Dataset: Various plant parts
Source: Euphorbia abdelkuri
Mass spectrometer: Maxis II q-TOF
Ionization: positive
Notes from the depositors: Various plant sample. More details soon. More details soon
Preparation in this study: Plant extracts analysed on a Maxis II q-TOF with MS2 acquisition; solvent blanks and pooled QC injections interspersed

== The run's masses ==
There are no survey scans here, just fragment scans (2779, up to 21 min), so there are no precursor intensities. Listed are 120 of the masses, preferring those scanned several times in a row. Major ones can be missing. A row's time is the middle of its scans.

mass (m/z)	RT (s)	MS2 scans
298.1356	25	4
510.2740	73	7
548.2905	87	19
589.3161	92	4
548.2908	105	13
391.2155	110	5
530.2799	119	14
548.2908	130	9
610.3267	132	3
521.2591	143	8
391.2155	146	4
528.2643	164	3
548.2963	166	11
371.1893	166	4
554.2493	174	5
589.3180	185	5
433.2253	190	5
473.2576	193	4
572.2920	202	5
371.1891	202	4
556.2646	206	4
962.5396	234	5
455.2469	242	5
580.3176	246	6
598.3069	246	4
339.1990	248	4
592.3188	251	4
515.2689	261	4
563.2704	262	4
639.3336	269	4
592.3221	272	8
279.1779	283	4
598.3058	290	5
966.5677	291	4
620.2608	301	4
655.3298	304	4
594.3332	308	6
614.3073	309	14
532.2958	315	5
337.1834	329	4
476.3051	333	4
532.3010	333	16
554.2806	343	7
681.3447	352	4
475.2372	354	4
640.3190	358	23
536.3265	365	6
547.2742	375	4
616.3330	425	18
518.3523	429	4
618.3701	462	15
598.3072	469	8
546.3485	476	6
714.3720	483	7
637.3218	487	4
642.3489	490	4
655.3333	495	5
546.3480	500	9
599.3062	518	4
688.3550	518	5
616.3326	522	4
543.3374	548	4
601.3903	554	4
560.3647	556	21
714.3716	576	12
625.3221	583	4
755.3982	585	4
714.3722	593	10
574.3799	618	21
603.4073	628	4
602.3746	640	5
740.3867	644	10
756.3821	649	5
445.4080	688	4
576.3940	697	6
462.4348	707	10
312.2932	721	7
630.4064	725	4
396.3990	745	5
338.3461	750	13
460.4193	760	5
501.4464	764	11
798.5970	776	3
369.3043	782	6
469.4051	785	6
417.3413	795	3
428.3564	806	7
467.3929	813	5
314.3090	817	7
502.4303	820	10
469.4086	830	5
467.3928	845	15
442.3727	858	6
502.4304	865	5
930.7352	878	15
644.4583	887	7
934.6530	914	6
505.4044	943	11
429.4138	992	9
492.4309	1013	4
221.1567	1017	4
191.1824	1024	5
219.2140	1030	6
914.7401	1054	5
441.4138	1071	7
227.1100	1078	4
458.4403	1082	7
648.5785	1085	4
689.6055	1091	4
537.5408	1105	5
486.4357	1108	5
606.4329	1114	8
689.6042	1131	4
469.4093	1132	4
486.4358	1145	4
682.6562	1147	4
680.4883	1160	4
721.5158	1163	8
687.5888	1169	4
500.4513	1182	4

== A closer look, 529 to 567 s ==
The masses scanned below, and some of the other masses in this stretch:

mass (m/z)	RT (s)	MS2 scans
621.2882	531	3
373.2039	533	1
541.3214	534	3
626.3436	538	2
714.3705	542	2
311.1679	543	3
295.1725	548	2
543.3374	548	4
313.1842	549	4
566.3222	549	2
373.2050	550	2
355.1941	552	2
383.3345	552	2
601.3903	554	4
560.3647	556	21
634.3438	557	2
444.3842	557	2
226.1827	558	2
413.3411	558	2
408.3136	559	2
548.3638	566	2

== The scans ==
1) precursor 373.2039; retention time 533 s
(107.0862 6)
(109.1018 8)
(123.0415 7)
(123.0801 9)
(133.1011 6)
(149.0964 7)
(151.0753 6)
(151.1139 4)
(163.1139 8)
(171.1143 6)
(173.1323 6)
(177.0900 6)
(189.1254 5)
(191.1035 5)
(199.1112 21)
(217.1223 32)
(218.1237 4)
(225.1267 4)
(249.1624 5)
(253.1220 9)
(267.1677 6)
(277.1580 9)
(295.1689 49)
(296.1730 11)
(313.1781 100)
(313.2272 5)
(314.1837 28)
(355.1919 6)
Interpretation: C22H29O5+; most likely C22H28O5 as [M+H]+. No structure assigned. (p = 0.70).
Peak formulas, by exact mass:
355.1919 = C22H27O4+ loss of H2O
277.1580 = C20H21O+
253.1220 = C17H17O2+ loss of C5H12O3
249.1624 = C19H21+ loss of C3H8O5
217.1223 = C14H17O2+ loss of C8H12O3
199.1112 = C14H15O+ loss of C8H14O4
189.1254 = C13H17O+ loss of C9H12O4
177.0900 = C11H13O2+ loss of C11H16O3
173.1323 = C13H17+
151.0753 = C9H11O2+
149.0964 = C10H13O+
133.1011 = C10H13+
123.0801 = C8H11O+
109.1018 = C8H13+
107.0862 = C8H11+

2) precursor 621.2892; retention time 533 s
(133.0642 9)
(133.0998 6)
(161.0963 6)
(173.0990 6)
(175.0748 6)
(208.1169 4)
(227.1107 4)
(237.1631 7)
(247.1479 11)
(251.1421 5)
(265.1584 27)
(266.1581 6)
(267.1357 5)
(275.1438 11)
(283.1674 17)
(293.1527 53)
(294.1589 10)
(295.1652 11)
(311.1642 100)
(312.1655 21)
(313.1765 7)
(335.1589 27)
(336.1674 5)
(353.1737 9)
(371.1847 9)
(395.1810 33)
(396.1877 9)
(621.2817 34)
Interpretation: Ion formula probably C32H45O12+. (p = 0.66).
Peak formulas, by exact mass:
395.1810 = C24H27O5+
371.1847 = C22H27O5+
353.1737 = C22H25O4+
311.1642 = C20H23O3+
293.1527 = C20H21O2+
283.1674 = C19H23O2+
275.1438 = C20H19O+
267.1357 = C18H19O2+
265.1584 = C19H21O+
251.1421 = C18H19O+
247.1479 = C19H19+
237.1631 = C18H21+
227.1107 = C8H19O7+
175.0748 = C11H11O2+
161.0963 = C11H13O+
133.0998 = C10H13+
133.0642 = C9H9O+

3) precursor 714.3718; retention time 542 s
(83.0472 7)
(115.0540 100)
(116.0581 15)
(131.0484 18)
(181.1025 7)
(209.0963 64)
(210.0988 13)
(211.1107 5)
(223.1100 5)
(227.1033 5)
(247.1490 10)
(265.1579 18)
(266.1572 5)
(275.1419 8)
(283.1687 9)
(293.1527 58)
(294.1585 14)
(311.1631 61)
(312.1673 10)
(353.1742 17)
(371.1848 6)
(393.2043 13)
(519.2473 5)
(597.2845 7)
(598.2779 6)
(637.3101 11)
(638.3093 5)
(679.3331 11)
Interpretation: C42H52NO9+; most likely C42H48O9 as [M+NH4]+. No structure assigned. (p = 0.81).
Peak formulas, by exact mass:
679.3331 = C42H47O8+ loss of H2O + NH3
638.3093 = C39H44NO7+ loss of C3H8O2
637.3101 = C40H45O7+ loss of C2H7NO2
598.2779 = C36H40NO7+ loss of C6H12O2
597.2845 = C37H41O7+ loss of C5H11NO2
519.2473 = C35H35O4+ loss of C7H17NO5
393.2043 = C25H29O4+
371.1848 = C22H27O5+
353.1742 = C22H25O4+
311.1631 = C20H23O3+
293.1527 = C20H21O2+
283.1687 = C19H23O2+
275.1419 = C20H19O+
266.1572 = C11H24NO6+
265.1579 = C19H21O+
247.1490 = C19H19+
223.1100 = C16H15O+
211.1107 = C15H15O+
209.0963 = C15H13O+
181.1025 = C14H13+
131.0484 = C9H7O+
115.0540 = C9H7+
83.0472 = C5H7O+

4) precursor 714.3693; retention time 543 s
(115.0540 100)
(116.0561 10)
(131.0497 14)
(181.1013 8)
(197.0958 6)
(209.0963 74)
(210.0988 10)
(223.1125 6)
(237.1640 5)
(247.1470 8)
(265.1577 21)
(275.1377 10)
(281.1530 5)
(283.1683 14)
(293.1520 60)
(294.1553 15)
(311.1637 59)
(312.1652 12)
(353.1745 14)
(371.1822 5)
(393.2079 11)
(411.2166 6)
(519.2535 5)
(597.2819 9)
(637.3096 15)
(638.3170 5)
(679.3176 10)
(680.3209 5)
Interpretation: C42H52NO9+; most likely C42H48O9 as [M+NH4]+. No structure assigned. (p = 0.81).
Peak formulas, by exact mass:
680.3209 = C41H46NO8+
679.3176 = C42H47O8+ loss of H2O + NH3
638.3170 = C39H44NO7+ loss of C3H8O2
637.3096 = C40H45O7+ loss of C2H7NO2
597.2819 = C37H41O7+ loss of C5H11NO2
411.2166 = C25H31O5+
353.1745 = C22H25O4+
311.1637 = C20H23O3+
293.1520 = C20H21O2+
283.1683 = C19H23O2+
281.1530 = C19H21O2+
265.1577 = C19H21O+
247.1470 = C19H19+
237.1640 = C18H21+
223.1125 = C16H15O+
209.0963 = C15H13O+
197.0958 = C14H13O+
181.1013 = C14H13+
131.0497 = C9H7O+
115.0540 = C9H7+

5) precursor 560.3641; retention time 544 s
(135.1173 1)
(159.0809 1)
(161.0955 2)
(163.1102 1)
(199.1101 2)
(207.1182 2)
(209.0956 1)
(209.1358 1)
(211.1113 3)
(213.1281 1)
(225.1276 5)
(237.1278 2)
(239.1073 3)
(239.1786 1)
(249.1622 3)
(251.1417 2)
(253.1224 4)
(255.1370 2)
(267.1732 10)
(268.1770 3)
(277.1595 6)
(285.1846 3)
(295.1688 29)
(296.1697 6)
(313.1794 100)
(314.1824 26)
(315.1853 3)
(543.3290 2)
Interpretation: Ion formula probably C32H50NO7+. (p = 0.65).
Peak formulas, by exact mass:
277.1595 = C20H21O+
267.1732 = C19H23O+
225.1276 = C16H17O+

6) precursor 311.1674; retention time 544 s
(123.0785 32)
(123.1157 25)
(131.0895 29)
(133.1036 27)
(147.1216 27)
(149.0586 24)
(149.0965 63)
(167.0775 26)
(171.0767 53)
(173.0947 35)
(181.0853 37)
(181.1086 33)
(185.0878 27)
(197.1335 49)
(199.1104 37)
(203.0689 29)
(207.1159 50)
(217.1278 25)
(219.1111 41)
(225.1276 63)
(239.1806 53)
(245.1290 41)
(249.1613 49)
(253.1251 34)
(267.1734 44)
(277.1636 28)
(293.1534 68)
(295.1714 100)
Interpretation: Candidate ion formulas, none certain: C20H23O3+ 0.50. Assuming C20H23O3+: peaks explained: 293.1534 C20H21O2+, 267.1734 C19H23O+, 249.1613 C19H21+, 245.1290 C19H17+, 239.1806 C18H23+, 225.1276 C16H17O+, 207.1159 C16H15+, 203.0689 C12H11O3+, 199.1104 C14H15O+, 197.1335 C15H17+, 181.0853 C10H13O3+, 173.0947 C12H13O+, 149.0965 C10H13O+, 149.0586 C9H9O2+, 123.1157 C9H15+, 123.0785 C8H11O+. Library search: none.

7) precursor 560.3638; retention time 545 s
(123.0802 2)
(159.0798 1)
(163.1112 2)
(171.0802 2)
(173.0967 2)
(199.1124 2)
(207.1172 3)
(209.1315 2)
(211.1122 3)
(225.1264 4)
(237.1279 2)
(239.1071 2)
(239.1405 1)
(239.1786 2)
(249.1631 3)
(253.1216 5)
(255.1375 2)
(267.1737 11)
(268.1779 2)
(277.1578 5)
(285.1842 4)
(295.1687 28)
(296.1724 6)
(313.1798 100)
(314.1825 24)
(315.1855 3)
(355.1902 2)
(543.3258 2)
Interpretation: Ion formula probably C32H50NO7+. (p = 0.65).
Peak formulas, by exact mass:
285.1842 = C19H25O2+
277.1578 = C20H21O+
267.1737 = C19H23O+
253.1216 = C17H17O2+
225.1264 = C16H17O+

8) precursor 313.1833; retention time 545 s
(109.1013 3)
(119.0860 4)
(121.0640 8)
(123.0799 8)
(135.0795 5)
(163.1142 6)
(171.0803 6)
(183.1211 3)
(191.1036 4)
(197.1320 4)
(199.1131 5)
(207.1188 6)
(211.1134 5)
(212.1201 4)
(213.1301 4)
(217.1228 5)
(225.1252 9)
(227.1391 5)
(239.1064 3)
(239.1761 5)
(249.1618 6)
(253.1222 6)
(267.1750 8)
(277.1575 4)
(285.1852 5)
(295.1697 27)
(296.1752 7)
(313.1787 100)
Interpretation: Ion formula probably C20H25O3+. (p = 0.74).
Peak formulas, by exact mass:
285.1852 = C19H25O2+ loss of CO
277.1575 = C20H21O+ loss of 2 H2O
267.1750 = C19H23O+ loss of CH2O2
253.1222 = C17H17O2+ loss of C3H8O
249.1618 = C19H21+ loss of CH2O2 + H2O
239.1761 = C18H23+ loss of C2H2O3
239.1064 = C16H15O2+ loss of C4H10O
225.1252 = C16H17O+ loss of C4H8O2
217.1228 = C14H17O2+ loss of C6H8O
211.1134 = C15H15O+ loss of C5H10O2
207.1188 = C16H15+ loss of C4H10O3
199.1131 = C14H15O+ loss of C6H10O2
197.1320 = C15H17+ loss of C5H8O3
171.0803 = C12H11O+ loss of C8H14O2
135.0795 = C9H11O+ loss of C11H14O2
123.0799 = C8H11O+ loss of C12H14O2
121.0640 = C8H9O+ loss of C12H16O2
119.0860 = C9H11+ loss of C11H14O3
109.1013 = C8H13+

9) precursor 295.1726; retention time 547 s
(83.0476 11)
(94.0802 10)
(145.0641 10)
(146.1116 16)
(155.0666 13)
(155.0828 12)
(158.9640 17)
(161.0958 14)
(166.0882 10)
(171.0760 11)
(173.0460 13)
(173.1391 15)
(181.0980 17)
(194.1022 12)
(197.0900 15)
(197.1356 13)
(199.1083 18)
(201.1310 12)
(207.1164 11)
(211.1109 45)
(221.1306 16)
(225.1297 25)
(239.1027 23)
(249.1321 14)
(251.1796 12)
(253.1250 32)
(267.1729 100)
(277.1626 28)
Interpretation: Ion formula probably C20H23O2+. A better scan would help confirm this.

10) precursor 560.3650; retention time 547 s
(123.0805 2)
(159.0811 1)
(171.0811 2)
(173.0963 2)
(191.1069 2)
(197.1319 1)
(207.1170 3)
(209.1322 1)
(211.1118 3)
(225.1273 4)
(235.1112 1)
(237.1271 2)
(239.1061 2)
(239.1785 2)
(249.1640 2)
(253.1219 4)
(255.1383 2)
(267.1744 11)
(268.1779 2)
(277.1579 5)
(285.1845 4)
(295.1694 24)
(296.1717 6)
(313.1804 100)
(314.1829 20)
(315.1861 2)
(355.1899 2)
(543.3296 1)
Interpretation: Ion formula probably C32H50NO7+. This ion alone may not settle the call. (p = 0.63).
Peak formulas, by exact mass:
285.1845 = C19H25O2+
277.1579 = C20H21O+
267.1744 = C19H23O+
225.1273 = C16H17O+

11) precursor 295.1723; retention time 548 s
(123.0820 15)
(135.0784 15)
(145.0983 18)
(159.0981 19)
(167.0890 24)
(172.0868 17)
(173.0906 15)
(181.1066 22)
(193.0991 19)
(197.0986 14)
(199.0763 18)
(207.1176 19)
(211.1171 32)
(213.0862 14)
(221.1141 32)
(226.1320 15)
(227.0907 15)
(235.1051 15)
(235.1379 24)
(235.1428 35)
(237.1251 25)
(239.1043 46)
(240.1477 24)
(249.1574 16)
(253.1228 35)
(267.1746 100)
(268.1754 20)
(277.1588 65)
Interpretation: Ion formula probably C20H23O2+. A better scan would help confirm this. (p = 0.77).
Peak formulas, by exact mass:
277.1588 = C20H21O+ loss of H2O
267.1746 = C19H23O+ loss of CO
253.1228 = C17H17O2+ loss of C3H6
239.1043 = C16H15O2+ loss of C4H8
237.1251 = C17H17O+ loss of C3H6O
207.1176 = C16H15+ loss of C4H8O2
199.0763 = C13H11O2+ loss of C7H12
193.0991 = C15H13+ loss of C5H10O2
135.0784 = C9H11O+ loss of C11H12O
123.0820 = C8H11O+ loss of C12H12O

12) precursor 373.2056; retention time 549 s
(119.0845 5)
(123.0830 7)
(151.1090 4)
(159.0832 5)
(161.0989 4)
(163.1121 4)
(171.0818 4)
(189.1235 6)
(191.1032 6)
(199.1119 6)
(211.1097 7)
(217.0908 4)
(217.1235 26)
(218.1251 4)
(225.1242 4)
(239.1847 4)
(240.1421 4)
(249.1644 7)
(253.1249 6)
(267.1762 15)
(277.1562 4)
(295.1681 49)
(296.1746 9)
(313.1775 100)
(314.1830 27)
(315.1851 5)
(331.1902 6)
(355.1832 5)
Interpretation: Ion formula probably C22H29O5+. (p = 0.80).
Peak formulas, by exact mass:
331.1902 = C20H27O4+ loss of C2H2O
267.1762 = C19H23O+ loss of C3H6O4
249.1644 = C19H21+ loss of C3H8O5
217.1235 = C14H17O2+ loss of C8H12O3
211.1097 = C15H15O+ loss of C7H14O4
199.1119 = C14H15O+ loss of C8H14O4
171.0818 = C12H11O+
119.0845 = C9H11+

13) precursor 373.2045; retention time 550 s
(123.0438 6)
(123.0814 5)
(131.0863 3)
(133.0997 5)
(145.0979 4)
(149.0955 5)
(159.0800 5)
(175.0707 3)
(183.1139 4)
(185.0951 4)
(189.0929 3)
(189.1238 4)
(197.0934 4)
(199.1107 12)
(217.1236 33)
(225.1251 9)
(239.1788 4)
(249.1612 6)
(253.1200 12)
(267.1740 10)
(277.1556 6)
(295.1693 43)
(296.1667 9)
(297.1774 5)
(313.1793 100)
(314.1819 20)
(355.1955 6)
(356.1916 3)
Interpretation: C22H29O5+; most likely C22H28O5 as [M+H]+. No structure assigned. (p = 0.70).
Peak formulas, by exact mass:
277.1556 = C20H21O+
267.1740 = C19H23O+ loss of C3H6O4
253.1200 = C17H17O2+ loss of C5H12O3
249.1612 = C19H21+ loss of C3H8O5
225.1251 = C16H17O+ loss of C6H12O4
217.1236 = C14H17O2+ loss of C8H12O3
199.1107 = C14H15O+ loss of C8H14O4
159.0800 = C11H11O+
149.0955 = C10H13O+
133.0997 = C10H13+
123.0814 = C8H11O+
123.0438 = C7H7O2+

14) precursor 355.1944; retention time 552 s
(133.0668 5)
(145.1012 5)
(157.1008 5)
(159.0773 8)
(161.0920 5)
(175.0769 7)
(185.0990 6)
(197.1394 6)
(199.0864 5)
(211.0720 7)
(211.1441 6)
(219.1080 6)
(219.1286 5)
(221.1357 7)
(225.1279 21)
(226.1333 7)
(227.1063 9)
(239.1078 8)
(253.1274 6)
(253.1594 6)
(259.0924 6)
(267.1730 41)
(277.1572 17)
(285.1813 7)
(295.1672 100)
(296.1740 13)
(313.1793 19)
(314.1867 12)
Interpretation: Ion formula probably C22H27O4+. (p = 0.79).
Peak formulas, by exact mass:
285.1813 = C19H25O2+ loss of C3H2O2
277.1572 = C20H21O+ loss of C2H6O3
267.1730 = C19H23O+ loss of C3H4O3
253.1594 = C18H21O+ loss of C4H6O3
239.1078 = C16H15O2+ loss of C6H12O2
227.1063 = C15H15O2+ loss of C7H12O2
225.1279 = C16H17O+ loss of C6H10O3
175.0769 = C11H11O2+ loss of C11H16O2
157.1008 = C12H13+ loss of C10H14O4
145.1012 = C11H13+

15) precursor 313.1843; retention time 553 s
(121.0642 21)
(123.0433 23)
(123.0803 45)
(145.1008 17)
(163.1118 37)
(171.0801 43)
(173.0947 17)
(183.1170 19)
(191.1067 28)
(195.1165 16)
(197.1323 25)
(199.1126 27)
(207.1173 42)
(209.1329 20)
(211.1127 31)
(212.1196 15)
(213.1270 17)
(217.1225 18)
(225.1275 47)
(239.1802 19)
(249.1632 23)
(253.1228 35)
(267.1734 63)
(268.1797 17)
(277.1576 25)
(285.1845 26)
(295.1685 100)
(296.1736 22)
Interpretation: Ion formula probably C20H25O3+. (p = 0.74).
Peak formulas, by exact mass:
285.1845 = C19H25O2+ loss of CO
277.1576 = C20H21O+ loss of 2 H2O
267.1734 = C19H23O+ loss of CH2O2
253.1228 = C17H17O2+ loss of C3H8O
249.1632 = C19H21+ loss of CH2O2 + H2O
239.1802 = C18H23+ loss of C2H2O3
225.1275 = C16H17O+ loss of C4H8O2
217.1225 = C14H17O2+ loss of C6H8O
213.1270 = C15H17O+ loss of C5H8O2
211.1127 = C15H15O+ loss of C5H10O2
209.1329 = C16H17+ loss of C4H8O3
207.1173 = C16H15+ loss of C4H10O3
199.1126 = C14H15O+ loss of C6H10O2
197.1323 = C15H17+ loss of C5H8O3
195.1165 = C15H15+ loss of C5H10O3
191.1067 = C12H15O2+ loss of C8H10O
183.1170 = C14H15+ loss of C6H10O3
173.0947 = C12H13O+ loss of C8H12O2
171.0801 = C12H11O+ loss of C8H14O2
163.1118 = C11H15O+ loss of C9H10O2
145.1008 = C11H13+ loss of C9H12O3
123.0803 = C8H11O+ loss of C12H14O2
123.0433 = C7H7O2+ loss of C13H18O
121.0642 = C8H9O+ loss of C12H16O2

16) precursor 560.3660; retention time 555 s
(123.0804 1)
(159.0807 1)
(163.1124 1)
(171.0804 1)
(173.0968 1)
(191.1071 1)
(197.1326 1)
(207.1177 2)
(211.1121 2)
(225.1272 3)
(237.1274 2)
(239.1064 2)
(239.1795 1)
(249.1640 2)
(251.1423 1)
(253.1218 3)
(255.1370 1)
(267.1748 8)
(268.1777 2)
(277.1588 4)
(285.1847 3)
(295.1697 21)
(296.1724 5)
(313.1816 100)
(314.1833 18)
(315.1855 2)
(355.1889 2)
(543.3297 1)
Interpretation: Ion formula probably C32H50NO7+. (p = 0.65).
Peak formulas, by exact mass:
277.1588 = C20H21O+
267.1748 = C19H23O+

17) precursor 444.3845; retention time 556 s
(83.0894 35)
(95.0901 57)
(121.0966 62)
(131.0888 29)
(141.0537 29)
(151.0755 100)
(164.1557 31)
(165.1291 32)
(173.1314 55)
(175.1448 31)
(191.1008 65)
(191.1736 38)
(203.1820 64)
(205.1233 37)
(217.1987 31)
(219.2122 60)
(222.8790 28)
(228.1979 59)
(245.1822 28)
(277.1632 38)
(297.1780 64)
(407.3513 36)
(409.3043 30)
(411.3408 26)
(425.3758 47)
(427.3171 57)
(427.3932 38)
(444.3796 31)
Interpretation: Formula: undetermined. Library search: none.

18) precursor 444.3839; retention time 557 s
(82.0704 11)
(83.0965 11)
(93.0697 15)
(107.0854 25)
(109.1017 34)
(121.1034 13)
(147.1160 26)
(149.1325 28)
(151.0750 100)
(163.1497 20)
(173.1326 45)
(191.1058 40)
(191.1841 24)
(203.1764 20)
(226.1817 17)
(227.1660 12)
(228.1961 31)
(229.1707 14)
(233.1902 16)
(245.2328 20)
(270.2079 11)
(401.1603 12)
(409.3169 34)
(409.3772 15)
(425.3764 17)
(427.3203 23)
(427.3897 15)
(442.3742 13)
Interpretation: Ion formula probably C29H50NO2+. This ion alone may not settle the call. (p = 0.62).
Peak formulas, by exact mass:
233.1902 = C16H25O+
228.1961 = C13H26NO2+
226.1817 = C13H24NO2+
191.1058 = C12H15O2+
173.1326 = C13H17+
163.1497 = C12H19+
151.0750 = C9H11O2+
149.1325 = C11H17+
147.1160 = C11H15+
109.1017 = C8H13+
107.0854 = C8H11+
93.0697 = C7H9+

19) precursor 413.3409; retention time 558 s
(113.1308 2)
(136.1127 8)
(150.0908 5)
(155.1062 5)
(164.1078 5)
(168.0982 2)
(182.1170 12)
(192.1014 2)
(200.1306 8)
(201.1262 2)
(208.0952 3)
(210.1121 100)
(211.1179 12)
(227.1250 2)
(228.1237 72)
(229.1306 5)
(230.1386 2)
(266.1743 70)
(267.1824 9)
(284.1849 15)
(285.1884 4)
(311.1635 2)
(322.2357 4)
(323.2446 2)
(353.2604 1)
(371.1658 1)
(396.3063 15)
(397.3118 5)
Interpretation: C23H45N2O4+; most likely C23H41NO4 as [M+NH4]+. No structure assigned. (p = 0.81).
Peak formulas, by exact mass:
396.3063 = C23H42NO4+ loss of NH3
284.1849 = C15H26NO4+ loss of C8H19N
228.1237 = C11H18NO4+ loss of C12H27N
210.1121 = C11H16NO3+
182.1170 = C10H16NO2+
164.1078 = C10H14NO+
155.1062 = C9H15O2+
150.0908 = C9H12NO+
136.1127 = C9H14N+

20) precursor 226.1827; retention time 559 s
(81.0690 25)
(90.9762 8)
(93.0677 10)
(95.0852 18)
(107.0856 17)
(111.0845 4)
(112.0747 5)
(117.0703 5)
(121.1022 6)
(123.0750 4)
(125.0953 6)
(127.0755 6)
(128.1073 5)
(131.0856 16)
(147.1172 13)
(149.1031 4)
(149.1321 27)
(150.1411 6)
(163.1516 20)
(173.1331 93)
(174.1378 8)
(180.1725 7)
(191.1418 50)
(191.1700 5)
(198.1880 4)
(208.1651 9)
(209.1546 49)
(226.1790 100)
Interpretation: Composition C13H24NO2+; not identified further. (p = 0.90).
Peak formulas, by exact mass:
226.1790 = precursor
209.1546 = C13H21O2+ loss of NH3
191.1418 = C13H19O+ loss of H2O + NH3
180.1725 = C12H22N+ loss of CH2O2
173.1331 = C13H17+ loss of 2 H2O + NH3
149.1321 = C11H17+ loss of C2H7NO2
147.1172 = C11H15+
131.0856 = C10H11+
128.1073 = C7H14NO+ loss of C6H10O
127.0755 = C7H11O2+ loss of C6H13N
125.0953 = C8H13O+ loss of C5H11NO
121.1022 = C9H13+ loss of C4H11NO2
117.0703 = C9H9+
112.0747 = C6H10NO+ loss of C7H14O
107.0856 = C8H11+ loss of C5H13NO2
95.0852 = C7H11+ loss of C6H13NO2
81.0690 = C6H9+ loss of C7H15NO2

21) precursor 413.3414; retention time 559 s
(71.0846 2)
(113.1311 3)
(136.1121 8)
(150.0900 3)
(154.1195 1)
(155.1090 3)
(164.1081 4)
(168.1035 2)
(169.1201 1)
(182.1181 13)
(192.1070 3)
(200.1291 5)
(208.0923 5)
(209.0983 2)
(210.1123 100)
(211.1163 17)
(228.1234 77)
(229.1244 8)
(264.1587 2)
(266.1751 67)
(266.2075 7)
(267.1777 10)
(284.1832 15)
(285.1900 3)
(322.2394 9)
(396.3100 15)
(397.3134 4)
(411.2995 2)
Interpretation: C23H45N2O4+; most likely C23H41NO4 as [M+NH4]+. No structure assigned. (p = 0.81).
Peak formulas, by exact mass:
396.3100 = C23H42NO4+ loss of NH3
284.1832 = C15H26NO4+ loss of C8H19N
228.1234 = C11H18NO4+ loss of C12H27N
210.1123 = C11H16NO3+
200.1291 = C10H18NO3+
182.1181 = C10H16NO2+
136.1121 = C9H14N+

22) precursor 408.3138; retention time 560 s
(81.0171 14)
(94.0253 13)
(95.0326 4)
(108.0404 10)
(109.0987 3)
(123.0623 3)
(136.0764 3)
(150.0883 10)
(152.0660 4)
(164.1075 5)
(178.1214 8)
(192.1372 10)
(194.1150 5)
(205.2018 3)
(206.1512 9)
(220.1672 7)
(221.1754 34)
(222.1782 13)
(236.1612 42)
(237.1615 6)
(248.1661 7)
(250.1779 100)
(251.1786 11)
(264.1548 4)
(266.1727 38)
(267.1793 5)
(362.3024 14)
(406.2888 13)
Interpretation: Candidate ion formulas, none certain: C24H42NO4+ 0.19. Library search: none.

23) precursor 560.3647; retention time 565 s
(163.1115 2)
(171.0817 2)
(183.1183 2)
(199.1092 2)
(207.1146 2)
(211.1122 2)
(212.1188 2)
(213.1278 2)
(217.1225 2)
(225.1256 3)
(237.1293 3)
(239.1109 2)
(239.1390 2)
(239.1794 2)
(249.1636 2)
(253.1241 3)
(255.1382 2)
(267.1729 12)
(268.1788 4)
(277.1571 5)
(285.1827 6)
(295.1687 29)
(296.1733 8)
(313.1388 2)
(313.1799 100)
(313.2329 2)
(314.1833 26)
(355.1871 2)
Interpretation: Ion formula probably C32H50NO7+. (p = 0.65).
Peak formulas, by exact mass:
285.1827 = C19H25O2+
277.1571 = C20H21O+
267.1729 = C19H23O+

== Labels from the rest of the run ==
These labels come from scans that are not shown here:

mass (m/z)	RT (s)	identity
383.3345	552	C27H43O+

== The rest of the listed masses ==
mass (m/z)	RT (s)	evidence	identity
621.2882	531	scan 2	tentatively C32H45O12+
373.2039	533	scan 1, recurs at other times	probably C22H28O5 [M+H]+ (perhaps background, or a peak's tail)
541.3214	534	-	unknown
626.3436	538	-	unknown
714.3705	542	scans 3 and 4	probably C42H48O9 [M+NH4]+
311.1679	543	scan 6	unknown
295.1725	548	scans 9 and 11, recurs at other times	tentatively C20H23O2+ (perhaps background, or a peak's tail)
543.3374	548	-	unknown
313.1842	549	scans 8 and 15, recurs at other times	tentatively C20H25O3+ (perhaps background, or a peak's tail)
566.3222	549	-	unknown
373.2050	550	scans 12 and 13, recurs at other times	probably C22H28O5 [M+H]+ (perhaps background, or a peak's tail)
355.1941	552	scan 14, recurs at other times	tentatively C22H27O4+ (perhaps background, or a peak's tail)
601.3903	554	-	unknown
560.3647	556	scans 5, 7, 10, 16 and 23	tentatively C32H50NO7+
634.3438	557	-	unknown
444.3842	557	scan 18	tentatively C29H50NO2+
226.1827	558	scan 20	C13H24NO2+
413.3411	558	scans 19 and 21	probably C23H41NO4 [M+NH4]+
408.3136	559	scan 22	unknown
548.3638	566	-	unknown